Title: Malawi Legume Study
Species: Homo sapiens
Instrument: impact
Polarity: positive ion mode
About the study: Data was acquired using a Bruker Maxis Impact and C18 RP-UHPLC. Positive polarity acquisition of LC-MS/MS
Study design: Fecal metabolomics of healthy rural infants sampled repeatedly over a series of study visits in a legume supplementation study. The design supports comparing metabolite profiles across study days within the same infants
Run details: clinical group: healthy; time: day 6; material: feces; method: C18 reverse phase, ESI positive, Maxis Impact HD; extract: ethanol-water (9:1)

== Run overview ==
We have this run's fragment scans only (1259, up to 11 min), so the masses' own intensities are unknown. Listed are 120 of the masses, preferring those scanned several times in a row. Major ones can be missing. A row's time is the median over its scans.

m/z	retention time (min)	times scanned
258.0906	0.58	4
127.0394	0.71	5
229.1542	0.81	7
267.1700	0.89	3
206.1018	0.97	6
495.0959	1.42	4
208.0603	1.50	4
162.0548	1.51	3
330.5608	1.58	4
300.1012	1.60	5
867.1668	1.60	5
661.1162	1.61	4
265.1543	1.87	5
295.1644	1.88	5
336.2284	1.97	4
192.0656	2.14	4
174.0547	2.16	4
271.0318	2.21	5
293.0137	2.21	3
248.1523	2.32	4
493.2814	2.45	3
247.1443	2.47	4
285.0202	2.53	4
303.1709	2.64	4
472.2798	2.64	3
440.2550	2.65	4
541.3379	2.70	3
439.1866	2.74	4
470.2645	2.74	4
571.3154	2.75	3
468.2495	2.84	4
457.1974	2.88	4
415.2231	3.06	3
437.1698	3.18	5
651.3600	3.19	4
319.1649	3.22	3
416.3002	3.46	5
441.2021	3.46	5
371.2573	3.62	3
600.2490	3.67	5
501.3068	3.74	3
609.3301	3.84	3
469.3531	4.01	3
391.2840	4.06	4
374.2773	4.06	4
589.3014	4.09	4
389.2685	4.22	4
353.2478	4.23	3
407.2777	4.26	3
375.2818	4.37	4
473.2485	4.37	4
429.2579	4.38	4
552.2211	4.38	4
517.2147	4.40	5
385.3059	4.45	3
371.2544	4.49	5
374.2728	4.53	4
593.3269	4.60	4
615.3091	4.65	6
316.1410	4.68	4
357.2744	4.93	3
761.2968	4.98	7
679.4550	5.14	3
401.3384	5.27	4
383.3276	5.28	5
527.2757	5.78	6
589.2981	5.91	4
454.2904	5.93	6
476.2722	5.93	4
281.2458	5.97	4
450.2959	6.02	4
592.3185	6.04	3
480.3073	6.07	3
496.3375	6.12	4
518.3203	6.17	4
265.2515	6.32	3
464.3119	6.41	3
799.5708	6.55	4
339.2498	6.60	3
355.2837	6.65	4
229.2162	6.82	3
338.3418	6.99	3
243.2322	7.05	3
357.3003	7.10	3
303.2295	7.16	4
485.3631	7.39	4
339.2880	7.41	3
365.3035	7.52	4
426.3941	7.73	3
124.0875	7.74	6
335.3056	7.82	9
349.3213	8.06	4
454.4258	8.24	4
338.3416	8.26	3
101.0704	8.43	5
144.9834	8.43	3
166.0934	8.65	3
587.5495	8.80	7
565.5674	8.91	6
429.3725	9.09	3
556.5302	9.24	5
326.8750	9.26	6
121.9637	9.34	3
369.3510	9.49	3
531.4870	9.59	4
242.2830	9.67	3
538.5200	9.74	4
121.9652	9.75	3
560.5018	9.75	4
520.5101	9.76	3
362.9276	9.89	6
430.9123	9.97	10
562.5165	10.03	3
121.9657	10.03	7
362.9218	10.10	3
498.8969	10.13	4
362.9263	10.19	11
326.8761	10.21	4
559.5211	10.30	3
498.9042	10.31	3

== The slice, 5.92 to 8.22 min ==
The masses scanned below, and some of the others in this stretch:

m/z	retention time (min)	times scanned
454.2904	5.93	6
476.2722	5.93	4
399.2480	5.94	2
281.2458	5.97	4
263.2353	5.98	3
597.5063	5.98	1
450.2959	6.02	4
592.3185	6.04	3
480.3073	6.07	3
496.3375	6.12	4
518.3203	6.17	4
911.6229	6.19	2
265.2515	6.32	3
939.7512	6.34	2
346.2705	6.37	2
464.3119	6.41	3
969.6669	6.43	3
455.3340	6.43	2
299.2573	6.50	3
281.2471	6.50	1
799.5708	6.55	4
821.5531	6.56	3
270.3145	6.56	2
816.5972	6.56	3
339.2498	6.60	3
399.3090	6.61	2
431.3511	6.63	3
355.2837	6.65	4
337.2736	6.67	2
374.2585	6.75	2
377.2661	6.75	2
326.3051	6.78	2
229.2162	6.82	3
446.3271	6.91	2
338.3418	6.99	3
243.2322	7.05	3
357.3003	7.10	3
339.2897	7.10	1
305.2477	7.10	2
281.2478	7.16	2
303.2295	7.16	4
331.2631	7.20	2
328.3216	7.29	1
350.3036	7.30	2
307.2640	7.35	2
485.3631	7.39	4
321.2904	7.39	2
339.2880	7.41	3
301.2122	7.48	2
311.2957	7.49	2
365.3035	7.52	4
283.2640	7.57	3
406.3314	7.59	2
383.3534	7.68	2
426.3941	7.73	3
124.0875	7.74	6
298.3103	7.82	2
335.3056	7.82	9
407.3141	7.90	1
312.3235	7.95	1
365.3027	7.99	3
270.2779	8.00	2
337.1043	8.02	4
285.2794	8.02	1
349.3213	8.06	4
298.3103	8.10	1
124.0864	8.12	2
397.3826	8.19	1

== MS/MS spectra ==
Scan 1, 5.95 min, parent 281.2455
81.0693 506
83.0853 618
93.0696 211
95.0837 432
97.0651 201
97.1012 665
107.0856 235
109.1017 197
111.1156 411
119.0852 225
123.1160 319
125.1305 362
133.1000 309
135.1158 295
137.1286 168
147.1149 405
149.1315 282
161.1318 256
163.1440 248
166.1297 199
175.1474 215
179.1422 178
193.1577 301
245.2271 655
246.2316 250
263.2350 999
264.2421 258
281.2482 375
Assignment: Ion formula C18H33O2+; adduct and structure open. Confidence 1.00. Likely class: Fatty Acyls.
Assigned peaks: 81.0693 = C6H9+ | 83.0853 = C6H11+ (loss of C12H22O2) | 93.0696 = C7H9+ (loss of C11H24O2) | 97.0651 = C6H9O+ (loss of C12H24O) | 97.1012 = C7H13+ (loss of C11H20O2) | 107.0856 = C8H11+ (loss of C10H22O2) | 109.1017 = C8H13+ (loss of C10H20O2) | 111.1156 = C8H15+ (loss of C10H18O2) | 119.0852 = C9H11+ | 123.1160 = C9H15+ (loss of C9H18O2) | 133.1000 = C10H13+ | 135.1158 = C10H15+ (loss of C8H18O2) | 149.1315 = C11H17+ (loss of C7H16O2) | 179.1422 = C12H19O+ (loss of C6H14O) | 193.1577 = C13H21O+ (loss of C5H12O) | 245.2271 = C18H29+ (loss of 2 H2O) | 263.2350 = C18H31O+ (loss of H2O) | 281.2482 = C18H33O2+ (precursor)

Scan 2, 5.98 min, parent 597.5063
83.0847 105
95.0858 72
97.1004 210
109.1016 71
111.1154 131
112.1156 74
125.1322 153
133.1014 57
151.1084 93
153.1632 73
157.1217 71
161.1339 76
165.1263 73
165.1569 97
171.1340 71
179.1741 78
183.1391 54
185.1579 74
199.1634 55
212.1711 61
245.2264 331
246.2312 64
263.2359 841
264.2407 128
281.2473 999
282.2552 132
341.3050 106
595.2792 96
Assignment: Ion formula C36H69O6+; adduct and structure open. Confidence 0.99. Likely class: Fatty Acyls.
Assigned peaks: 83.0847 = C6H11+ | 95.0858 = C7H11+ | 97.1004 = C7H13+ | 109.1016 = C8H13+ | 125.1322 = C9H17+ | 133.1014 = C10H13+ | 153.1632 = C11H21+ | 157.1217 = C9H17O2+ | 161.1339 = C12H17+ | 165.1263 = C11H17O+ | 183.1391 = C11H19O2+ | 245.2264 = C18H29+ | 263.2359 = C18H31O+ | 281.2473 = C18H33O2+ | 341.3050 = C21H41O3+

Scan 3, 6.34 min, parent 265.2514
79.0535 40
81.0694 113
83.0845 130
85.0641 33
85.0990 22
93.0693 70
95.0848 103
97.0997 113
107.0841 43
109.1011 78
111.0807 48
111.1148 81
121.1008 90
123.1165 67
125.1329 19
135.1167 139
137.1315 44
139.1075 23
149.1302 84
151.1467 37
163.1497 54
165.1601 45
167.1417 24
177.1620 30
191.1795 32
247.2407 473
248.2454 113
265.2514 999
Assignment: Ion formula C18H33O+; adduct and structure open. Confidence 1.00. Likely class: Fatty Acyls.
Assigned peaks: 79.0535 = C6H7+ (loss of C12H26O) | 81.0694 = C6H9+ (loss of C12H24O) | 83.0845 = C6H11+ (loss of C12H22O) | 85.0641 = C5H9O+ (loss of C13H24) | 93.0693 = C7H9+ (loss of C11H24O) | 95.0848 = C7H11+ (loss of C11H22O) | 109.1011 = C8H13+ (loss of C10H20O) | 111.0807 = C7H11O+ (loss of C11H22) | 121.1008 = C9H13+ (loss of C9H20O) | 123.1165 = C9H15+ (loss of C9H18O) | 125.1329 = C9H17+ (loss of C9H16O) | 135.1167 = C10H15+ (loss of C8H18O) | 137.1315 = C10H17+ (loss of C8H16O) | 191.1795 = C14H23+ (loss of C4H10O) | 247.2407 = C18H31+ (loss of H2O) | 265.2514 = C18H33O+ (precursor)

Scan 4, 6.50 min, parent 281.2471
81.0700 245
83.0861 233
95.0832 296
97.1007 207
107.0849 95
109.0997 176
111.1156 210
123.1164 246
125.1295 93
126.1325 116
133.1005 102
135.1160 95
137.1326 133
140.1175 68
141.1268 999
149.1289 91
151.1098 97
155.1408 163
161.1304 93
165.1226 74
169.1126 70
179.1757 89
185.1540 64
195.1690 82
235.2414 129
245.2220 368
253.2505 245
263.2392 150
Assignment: Ion formula C18H33O2+; adduct and structure open. Confidence 1.00.
Assigned peaks: 81.0700 = C6H9+ | 83.0861 = C6H11+ (loss of C12H22O2) | 97.1007 = C7H13+ (loss of C11H20O2) | 107.0849 = C8H11+ (loss of C10H22O2) | 111.1156 = C8H15+ (loss of C10H18O2) | 123.1164 = C9H15+ (loss of C9H18O2) | 133.1005 = C10H13+ | 135.1160 = C10H15+ (loss of C8H18O2) | 137.1326 = C10H17+ (loss of C8H16O2) | 141.1268 = C9H17O+ (loss of C9H16O) | 185.1540 = C11H21O2+ (loss of C7H12) | 235.2414 = C17H31+ (loss of CH2O2) | 263.2392 = C18H31O+ (loss of H2O)

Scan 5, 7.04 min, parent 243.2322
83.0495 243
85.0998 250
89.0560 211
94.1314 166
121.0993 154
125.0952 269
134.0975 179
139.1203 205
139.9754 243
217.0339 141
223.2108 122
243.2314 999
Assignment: Ion C15H31O2+, likely [M+H]+ of C15H30O2; structure open.

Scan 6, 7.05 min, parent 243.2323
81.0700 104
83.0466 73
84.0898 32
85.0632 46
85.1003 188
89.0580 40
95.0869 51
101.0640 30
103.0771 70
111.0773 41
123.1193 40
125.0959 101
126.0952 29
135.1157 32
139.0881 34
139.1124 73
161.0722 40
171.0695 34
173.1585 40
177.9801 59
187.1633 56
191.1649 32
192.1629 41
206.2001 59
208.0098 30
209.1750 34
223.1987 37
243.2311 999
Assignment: Ion C15H31O2+, likely [M+H]+ of C15H30O2; structure open.

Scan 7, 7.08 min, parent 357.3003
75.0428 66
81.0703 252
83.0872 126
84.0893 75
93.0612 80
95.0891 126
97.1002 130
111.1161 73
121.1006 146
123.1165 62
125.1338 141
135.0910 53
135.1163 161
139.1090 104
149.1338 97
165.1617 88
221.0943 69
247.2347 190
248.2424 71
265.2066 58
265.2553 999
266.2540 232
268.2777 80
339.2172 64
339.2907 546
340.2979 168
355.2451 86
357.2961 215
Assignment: Ion formula C21H41O4+; adduct and structure open. A better scan would help confirm this. Much of the strong signal is not assigned to this ion.

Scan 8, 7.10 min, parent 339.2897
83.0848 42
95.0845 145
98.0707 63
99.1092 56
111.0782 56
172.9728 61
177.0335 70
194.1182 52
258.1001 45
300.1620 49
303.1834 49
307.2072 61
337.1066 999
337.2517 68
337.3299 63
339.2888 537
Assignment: Ion formula C21H39O3+; adduct and structure open. A better scan would help confirm this.

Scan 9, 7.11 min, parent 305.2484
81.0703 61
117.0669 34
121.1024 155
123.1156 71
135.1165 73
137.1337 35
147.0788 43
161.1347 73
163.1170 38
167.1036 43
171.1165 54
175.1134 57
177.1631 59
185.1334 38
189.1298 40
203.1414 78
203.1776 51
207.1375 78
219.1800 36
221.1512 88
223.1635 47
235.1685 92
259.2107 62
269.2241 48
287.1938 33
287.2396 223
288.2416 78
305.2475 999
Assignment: Tentative composition C20H33O2+. A better scan would help confirm this.

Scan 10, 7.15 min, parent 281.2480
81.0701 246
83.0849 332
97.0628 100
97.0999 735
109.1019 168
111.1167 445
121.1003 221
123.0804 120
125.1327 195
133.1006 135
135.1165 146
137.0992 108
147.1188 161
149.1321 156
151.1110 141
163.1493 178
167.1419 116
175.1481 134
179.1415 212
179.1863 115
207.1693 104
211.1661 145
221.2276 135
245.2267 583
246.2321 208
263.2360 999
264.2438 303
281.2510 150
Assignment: Ion C18H33O2+, likely [M+H]+ of C18H32O2; structure open. Confidence 0.82. Likely class: Fatty Acyls.
Assigned peaks: 81.0701 = C6H9+ | 83.0849 = C6H11+ (loss of C12H22O2) | 109.1019 = C8H13+ (loss of C10H20O2) | 111.1167 = C8H15+ (loss of C10H18O2) | 121.1003 = C9H13+ (loss of C9H20O2) | 123.0804 = C8H11O+ (loss of C10H22O) | 125.1327 = C9H17+ (loss of C9H16O2) | 133.1006 = C10H13+ | 135.1165 = C10H15+ (loss of C8H18O2) | 149.1321 = C11H17+ (loss of C7H16O2) | 151.1110 = C10H15O+ (loss of C8H18O) | 163.1493 = C12H19+ (loss of C6H14O2) | 167.1419 = C11H19O+ (loss of C7H14O) | 221.2276 = C16H29+ (loss of C2H4O2) | 245.2267 = C18H29+ (loss of 2 H2O) | 263.2360 = C18H31O+ (loss of H2O) | 281.2510 = C18H33O2+ (precursor)

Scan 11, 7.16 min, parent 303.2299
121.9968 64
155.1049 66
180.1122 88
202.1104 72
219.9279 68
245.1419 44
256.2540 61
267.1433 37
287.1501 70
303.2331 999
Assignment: Comes out with scan 10, and the two masses fit one molecule, C18H32O2, as [M+H]+ there and [M+Na]+ here. From this scan alone: Tentative composition C20H31O2+. A better scan would help confirm this.

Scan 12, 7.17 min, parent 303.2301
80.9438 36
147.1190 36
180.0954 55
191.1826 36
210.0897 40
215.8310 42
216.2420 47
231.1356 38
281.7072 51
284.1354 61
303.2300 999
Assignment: Comes out with scan 10, and the two masses fit one molecule, C18H32O2, as [M+H]+ there and [M+Na]+ here. The ion is then C18H32NaO2+.

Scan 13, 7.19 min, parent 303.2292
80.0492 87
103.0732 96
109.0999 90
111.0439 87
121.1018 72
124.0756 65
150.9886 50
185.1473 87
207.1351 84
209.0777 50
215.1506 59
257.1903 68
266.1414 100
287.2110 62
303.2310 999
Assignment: Appears at about the same time as scan 10, and together they fit one molecule, C18H32O2, as [M+H]+ there and [M+Na]+ here. The ion is then C18H32NaO2+.

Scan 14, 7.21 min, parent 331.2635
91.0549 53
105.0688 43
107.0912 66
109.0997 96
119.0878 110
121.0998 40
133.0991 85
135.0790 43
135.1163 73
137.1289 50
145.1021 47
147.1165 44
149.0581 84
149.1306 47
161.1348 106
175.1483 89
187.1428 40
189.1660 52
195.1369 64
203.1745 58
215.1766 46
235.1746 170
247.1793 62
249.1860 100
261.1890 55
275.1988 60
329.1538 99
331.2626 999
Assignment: Ion formula C22H35O2+; adduct and structure open.

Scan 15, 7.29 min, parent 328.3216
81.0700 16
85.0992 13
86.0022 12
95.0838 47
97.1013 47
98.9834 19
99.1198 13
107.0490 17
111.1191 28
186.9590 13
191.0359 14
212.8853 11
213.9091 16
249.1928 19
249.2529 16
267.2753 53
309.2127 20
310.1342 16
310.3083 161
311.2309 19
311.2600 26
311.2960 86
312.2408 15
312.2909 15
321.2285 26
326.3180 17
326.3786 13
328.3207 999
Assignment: Likely NAE 18:0, CCCCCCCCCCCCCCCCCC(=O)NCCO or a close isomer (C20H41NO2, [M+H]+). Confidence 0.78.
Assigned peaks: 81.0700 = C6H9+ | 97.1013 = C7H13+ | 310.3083 = C20H40NO+ (loss of H2O) | 311.2960 = C20H39O2+ (loss of NH3) | 312.2909 = C19H38NO2+ (loss of CH4) | 328.3207 = C20H42NO2+ (precursor)
Ranked candidates for C20H41NO2 [M+H]+: NAE 18:0, CCCCCCCCCCCCCCCCCC(=O)NCCO, p=0.35 | other, p=0.65

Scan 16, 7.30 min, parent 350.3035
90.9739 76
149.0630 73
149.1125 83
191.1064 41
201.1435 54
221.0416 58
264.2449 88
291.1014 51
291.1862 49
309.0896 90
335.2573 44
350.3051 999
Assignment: Comes out with scan 15, and together they fit one molecule, C20H41NO2, as [M+H]+ there and [M+Na]+ here. From this scan alone: Tentative composition C22H40NO2+. A better scan would help confirm this.

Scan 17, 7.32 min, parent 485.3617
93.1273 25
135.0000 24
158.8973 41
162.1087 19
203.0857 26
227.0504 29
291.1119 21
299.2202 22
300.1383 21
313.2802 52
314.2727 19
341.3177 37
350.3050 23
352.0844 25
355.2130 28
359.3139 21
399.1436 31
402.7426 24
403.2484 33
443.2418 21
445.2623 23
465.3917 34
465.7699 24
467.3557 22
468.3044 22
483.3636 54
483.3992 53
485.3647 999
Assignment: Tentative composition C31H49O4+. A better scan would help confirm this.

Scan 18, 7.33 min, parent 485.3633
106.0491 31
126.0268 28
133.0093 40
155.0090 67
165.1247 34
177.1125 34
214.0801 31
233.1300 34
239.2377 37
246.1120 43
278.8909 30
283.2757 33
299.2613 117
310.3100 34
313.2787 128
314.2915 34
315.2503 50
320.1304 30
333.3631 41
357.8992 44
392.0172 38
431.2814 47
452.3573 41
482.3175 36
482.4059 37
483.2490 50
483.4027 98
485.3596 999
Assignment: Tentative composition C31H49O4+. A better scan would help confirm this.

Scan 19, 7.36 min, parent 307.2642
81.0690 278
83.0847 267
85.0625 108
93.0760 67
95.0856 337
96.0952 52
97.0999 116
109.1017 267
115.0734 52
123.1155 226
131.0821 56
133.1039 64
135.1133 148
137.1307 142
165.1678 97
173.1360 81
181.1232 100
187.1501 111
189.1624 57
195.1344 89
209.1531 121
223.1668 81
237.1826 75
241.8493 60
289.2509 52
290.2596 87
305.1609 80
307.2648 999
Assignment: Ion formula C20H35O2+; adduct and structure open. A better scan would help confirm this.

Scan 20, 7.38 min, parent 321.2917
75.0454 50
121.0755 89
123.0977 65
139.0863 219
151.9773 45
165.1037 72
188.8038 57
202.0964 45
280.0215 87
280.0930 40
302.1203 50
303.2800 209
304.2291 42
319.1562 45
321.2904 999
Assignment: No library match. Tentative formulas, best first: C20H37N2O+ 0.71. Top candidate: [M+H]+ of C20H36N2O. If C20H37N2O+: assigned ions: 303.2800 C20H35N2+, 165.1037 C9H13N2O+, 139.0863 C7H11N2O+, 121.0755 C7H9N2+. Precursor loses H2O to 303.2800.

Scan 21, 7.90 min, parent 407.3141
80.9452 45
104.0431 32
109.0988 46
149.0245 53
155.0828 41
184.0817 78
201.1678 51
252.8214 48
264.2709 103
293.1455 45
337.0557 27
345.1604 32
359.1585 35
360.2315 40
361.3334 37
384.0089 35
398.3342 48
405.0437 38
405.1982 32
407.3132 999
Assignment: Tentative composition C23H44NaO4+. This ion alone may not settle the call.

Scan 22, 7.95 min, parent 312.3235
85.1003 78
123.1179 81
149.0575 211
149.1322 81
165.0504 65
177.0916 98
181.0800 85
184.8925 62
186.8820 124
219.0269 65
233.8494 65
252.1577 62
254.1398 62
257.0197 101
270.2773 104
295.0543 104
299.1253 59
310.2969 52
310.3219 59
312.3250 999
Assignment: Tentative composition C20H42NO+. A better scan would help confirm this.

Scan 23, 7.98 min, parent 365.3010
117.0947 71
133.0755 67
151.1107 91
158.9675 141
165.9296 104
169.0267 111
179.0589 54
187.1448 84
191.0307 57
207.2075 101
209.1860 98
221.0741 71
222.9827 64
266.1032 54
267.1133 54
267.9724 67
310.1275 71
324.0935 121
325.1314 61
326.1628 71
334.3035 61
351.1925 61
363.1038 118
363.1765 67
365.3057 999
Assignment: Tentative composition C21H42NaO3+. This ion alone may not settle the call.

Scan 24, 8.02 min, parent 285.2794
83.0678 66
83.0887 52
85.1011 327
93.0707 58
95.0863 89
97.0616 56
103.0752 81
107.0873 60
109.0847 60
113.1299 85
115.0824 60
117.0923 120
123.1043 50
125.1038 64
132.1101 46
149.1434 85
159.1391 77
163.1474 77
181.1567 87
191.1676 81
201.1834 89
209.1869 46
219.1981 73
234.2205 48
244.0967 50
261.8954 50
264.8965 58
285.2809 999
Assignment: Ion formula C18H37O2+; adduct and structure open.

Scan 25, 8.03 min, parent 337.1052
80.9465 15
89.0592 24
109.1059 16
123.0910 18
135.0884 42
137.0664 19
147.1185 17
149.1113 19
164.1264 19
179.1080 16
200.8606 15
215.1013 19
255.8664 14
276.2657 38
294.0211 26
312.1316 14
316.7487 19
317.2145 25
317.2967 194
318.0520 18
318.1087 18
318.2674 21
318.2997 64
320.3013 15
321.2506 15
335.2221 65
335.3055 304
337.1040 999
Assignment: Tentative composition C18H18NaO5+. A better scan would help confirm this.

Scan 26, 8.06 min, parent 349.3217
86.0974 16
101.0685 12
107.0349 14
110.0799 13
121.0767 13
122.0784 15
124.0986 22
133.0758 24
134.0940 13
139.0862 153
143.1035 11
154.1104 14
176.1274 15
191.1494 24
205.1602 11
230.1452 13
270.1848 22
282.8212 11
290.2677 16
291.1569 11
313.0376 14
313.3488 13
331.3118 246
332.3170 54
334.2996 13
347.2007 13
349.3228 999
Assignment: Tentative composition C22H41N2O+. Confidence 0.83.
Assigned peaks: 86.0974 = C5H12N+ | 121.0767 = C7H9N2+ | 133.0758 = C8H9N2+ | 139.0862 = C7H11N2O+ | 205.1602 = C14H21O+ (loss of C8H20N2) | 331.3118 = C22H39N2+ (loss of H2O) | 349.3228 = C22H41N2O+ (precursor)
Ranked candidates for C22H40N2O [M+H]+: 1-(1H-imidazol-2-yl)nonadec-3-en-2-ol, CCCCCCCCCCCCCCCC=CC(O)Cc1ncc[nH]1, p=0.04 | 1-(2-heptadec-2-enyl-1H-imidazol-5-yl)ethanol, CCCCCCCCCCCCCCC=CCc1ncc(C(C)O)[nH]1, p=0.04 | 1-(2-heptadec-1-enyl-1H-imidazol-5-yl)ethanol, CCCCCCCCCCCCCCCC=Cc1ncc(C(C)O)[nH]1, p=0.04 | 2-(5-heptadec-1-enyl-1H-imidazol-2-yl)ethanol, CCCCCCCCCCCCCCCC=Cc1cnc(CCO)[nH]1, p=0.03 | other, p=0.85

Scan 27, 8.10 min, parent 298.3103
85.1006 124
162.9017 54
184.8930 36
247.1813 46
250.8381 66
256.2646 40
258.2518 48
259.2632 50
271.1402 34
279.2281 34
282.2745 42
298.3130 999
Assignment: Ion formula C19H40NO+; adduct and structure open.

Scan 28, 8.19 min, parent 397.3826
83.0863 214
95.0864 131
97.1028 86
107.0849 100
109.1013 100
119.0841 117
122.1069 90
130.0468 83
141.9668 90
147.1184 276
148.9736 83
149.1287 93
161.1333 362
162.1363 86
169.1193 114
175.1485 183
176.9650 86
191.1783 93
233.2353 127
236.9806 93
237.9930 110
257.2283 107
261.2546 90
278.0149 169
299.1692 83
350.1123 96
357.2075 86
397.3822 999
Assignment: Ion formula C29H49+; adduct and structure open.

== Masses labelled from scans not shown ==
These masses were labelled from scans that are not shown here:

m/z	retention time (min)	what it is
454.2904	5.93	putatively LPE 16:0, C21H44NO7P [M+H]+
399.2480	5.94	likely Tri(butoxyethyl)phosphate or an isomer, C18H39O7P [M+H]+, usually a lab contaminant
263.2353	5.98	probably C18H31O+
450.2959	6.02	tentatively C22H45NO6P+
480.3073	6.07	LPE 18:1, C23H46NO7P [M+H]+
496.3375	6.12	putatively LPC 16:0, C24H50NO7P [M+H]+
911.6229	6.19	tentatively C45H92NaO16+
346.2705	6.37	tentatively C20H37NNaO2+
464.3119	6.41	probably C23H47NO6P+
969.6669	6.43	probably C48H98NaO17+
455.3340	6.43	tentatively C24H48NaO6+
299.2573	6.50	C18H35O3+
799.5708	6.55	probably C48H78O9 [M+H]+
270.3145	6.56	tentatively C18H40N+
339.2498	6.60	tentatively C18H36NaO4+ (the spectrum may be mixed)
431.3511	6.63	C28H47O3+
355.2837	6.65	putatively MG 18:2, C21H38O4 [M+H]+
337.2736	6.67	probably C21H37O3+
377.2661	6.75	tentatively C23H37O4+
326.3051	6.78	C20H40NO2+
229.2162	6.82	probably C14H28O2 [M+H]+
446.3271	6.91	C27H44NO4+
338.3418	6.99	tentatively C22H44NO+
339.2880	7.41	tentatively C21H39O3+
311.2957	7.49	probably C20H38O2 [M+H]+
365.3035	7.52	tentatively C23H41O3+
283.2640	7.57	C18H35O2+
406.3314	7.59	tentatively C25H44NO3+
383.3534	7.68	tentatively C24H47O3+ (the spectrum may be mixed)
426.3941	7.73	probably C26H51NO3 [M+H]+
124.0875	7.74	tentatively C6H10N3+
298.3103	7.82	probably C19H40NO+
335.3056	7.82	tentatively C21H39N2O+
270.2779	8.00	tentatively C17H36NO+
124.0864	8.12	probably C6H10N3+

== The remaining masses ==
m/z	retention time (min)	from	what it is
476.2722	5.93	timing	probably [M+Na]+ of the molecule that gives 454.2904 (putatively LPE 16:0)
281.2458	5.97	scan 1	C18H33O2+
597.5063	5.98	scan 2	C36H69O6+
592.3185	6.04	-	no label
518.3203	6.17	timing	probably [M+Na]+ of the molecule that gives 496.3375 (putatively LPC 16:0)
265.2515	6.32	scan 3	C18H33O+
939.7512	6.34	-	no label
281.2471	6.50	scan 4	C18H33O2+
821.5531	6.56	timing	probably [M+Na]+ of the molecule that gives 799.5708 (C48H78O9)
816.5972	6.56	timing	probably [M+NH4]+ of the molecule that gives 799.5708 (C48H78O9)
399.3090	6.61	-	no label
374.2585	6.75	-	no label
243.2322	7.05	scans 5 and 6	probably C15H30O2 [M+H]+
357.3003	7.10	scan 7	probably C21H41O4+ (the spectrum may be mixed)
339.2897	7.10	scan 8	probably C21H39O3+
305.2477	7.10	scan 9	tentatively C20H33O2+
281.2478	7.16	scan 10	probably C18H32O2 [M+H]+
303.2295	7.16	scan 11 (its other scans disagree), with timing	tentatively C20H31O2+, though it may just be [M+Na]+ of the molecule that gives 281.2478 (C18H32O2)
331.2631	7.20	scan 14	probably C22H35O2+
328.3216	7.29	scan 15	likely NAE 18:0 or an isomer, C20H41NO2 [M+H]+
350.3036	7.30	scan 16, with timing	tentatively C22H40NO2+, though it may just be [M+Na]+ of the molecule that gives 328.3216 (likely NAE 18:0 or an isomer)
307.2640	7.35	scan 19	probably C20H35O2+
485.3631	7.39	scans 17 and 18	tentatively C31H49O4+
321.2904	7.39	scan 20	no label
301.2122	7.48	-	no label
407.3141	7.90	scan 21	tentatively C23H44NaO4+
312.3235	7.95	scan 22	tentatively C20H42NO+
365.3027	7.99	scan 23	tentatively C21H42NaO3+
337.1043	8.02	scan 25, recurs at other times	tentatively C18H18NaO5+ (perhaps background, or a peak's tail)
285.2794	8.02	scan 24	probably C18H37O2+
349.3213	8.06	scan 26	tentatively C22H41N2O+
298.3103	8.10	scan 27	probably C19H40NO+
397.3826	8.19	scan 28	probably C29H49+

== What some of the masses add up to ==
- At 5.93 min, 2 masses probably come from one molecule, putatively LPE 16:0 (C21H44NO7P): 454.2904 [M+H]+ and 476.2722 [M+Na]+.
- At 6.12 min, 2 masses probably come from one molecule, putatively LPC 16:0 (C24H50NO7P): 496.3375 [M+H]+ and 518.3203 [M+Na]+.
- At 6.55 min, 3 masses probably come from one molecule, C48H78O9: 799.5708 [M+H]+, 821.5531 [M+Na]+ and 816.5972 [M+NH4]+.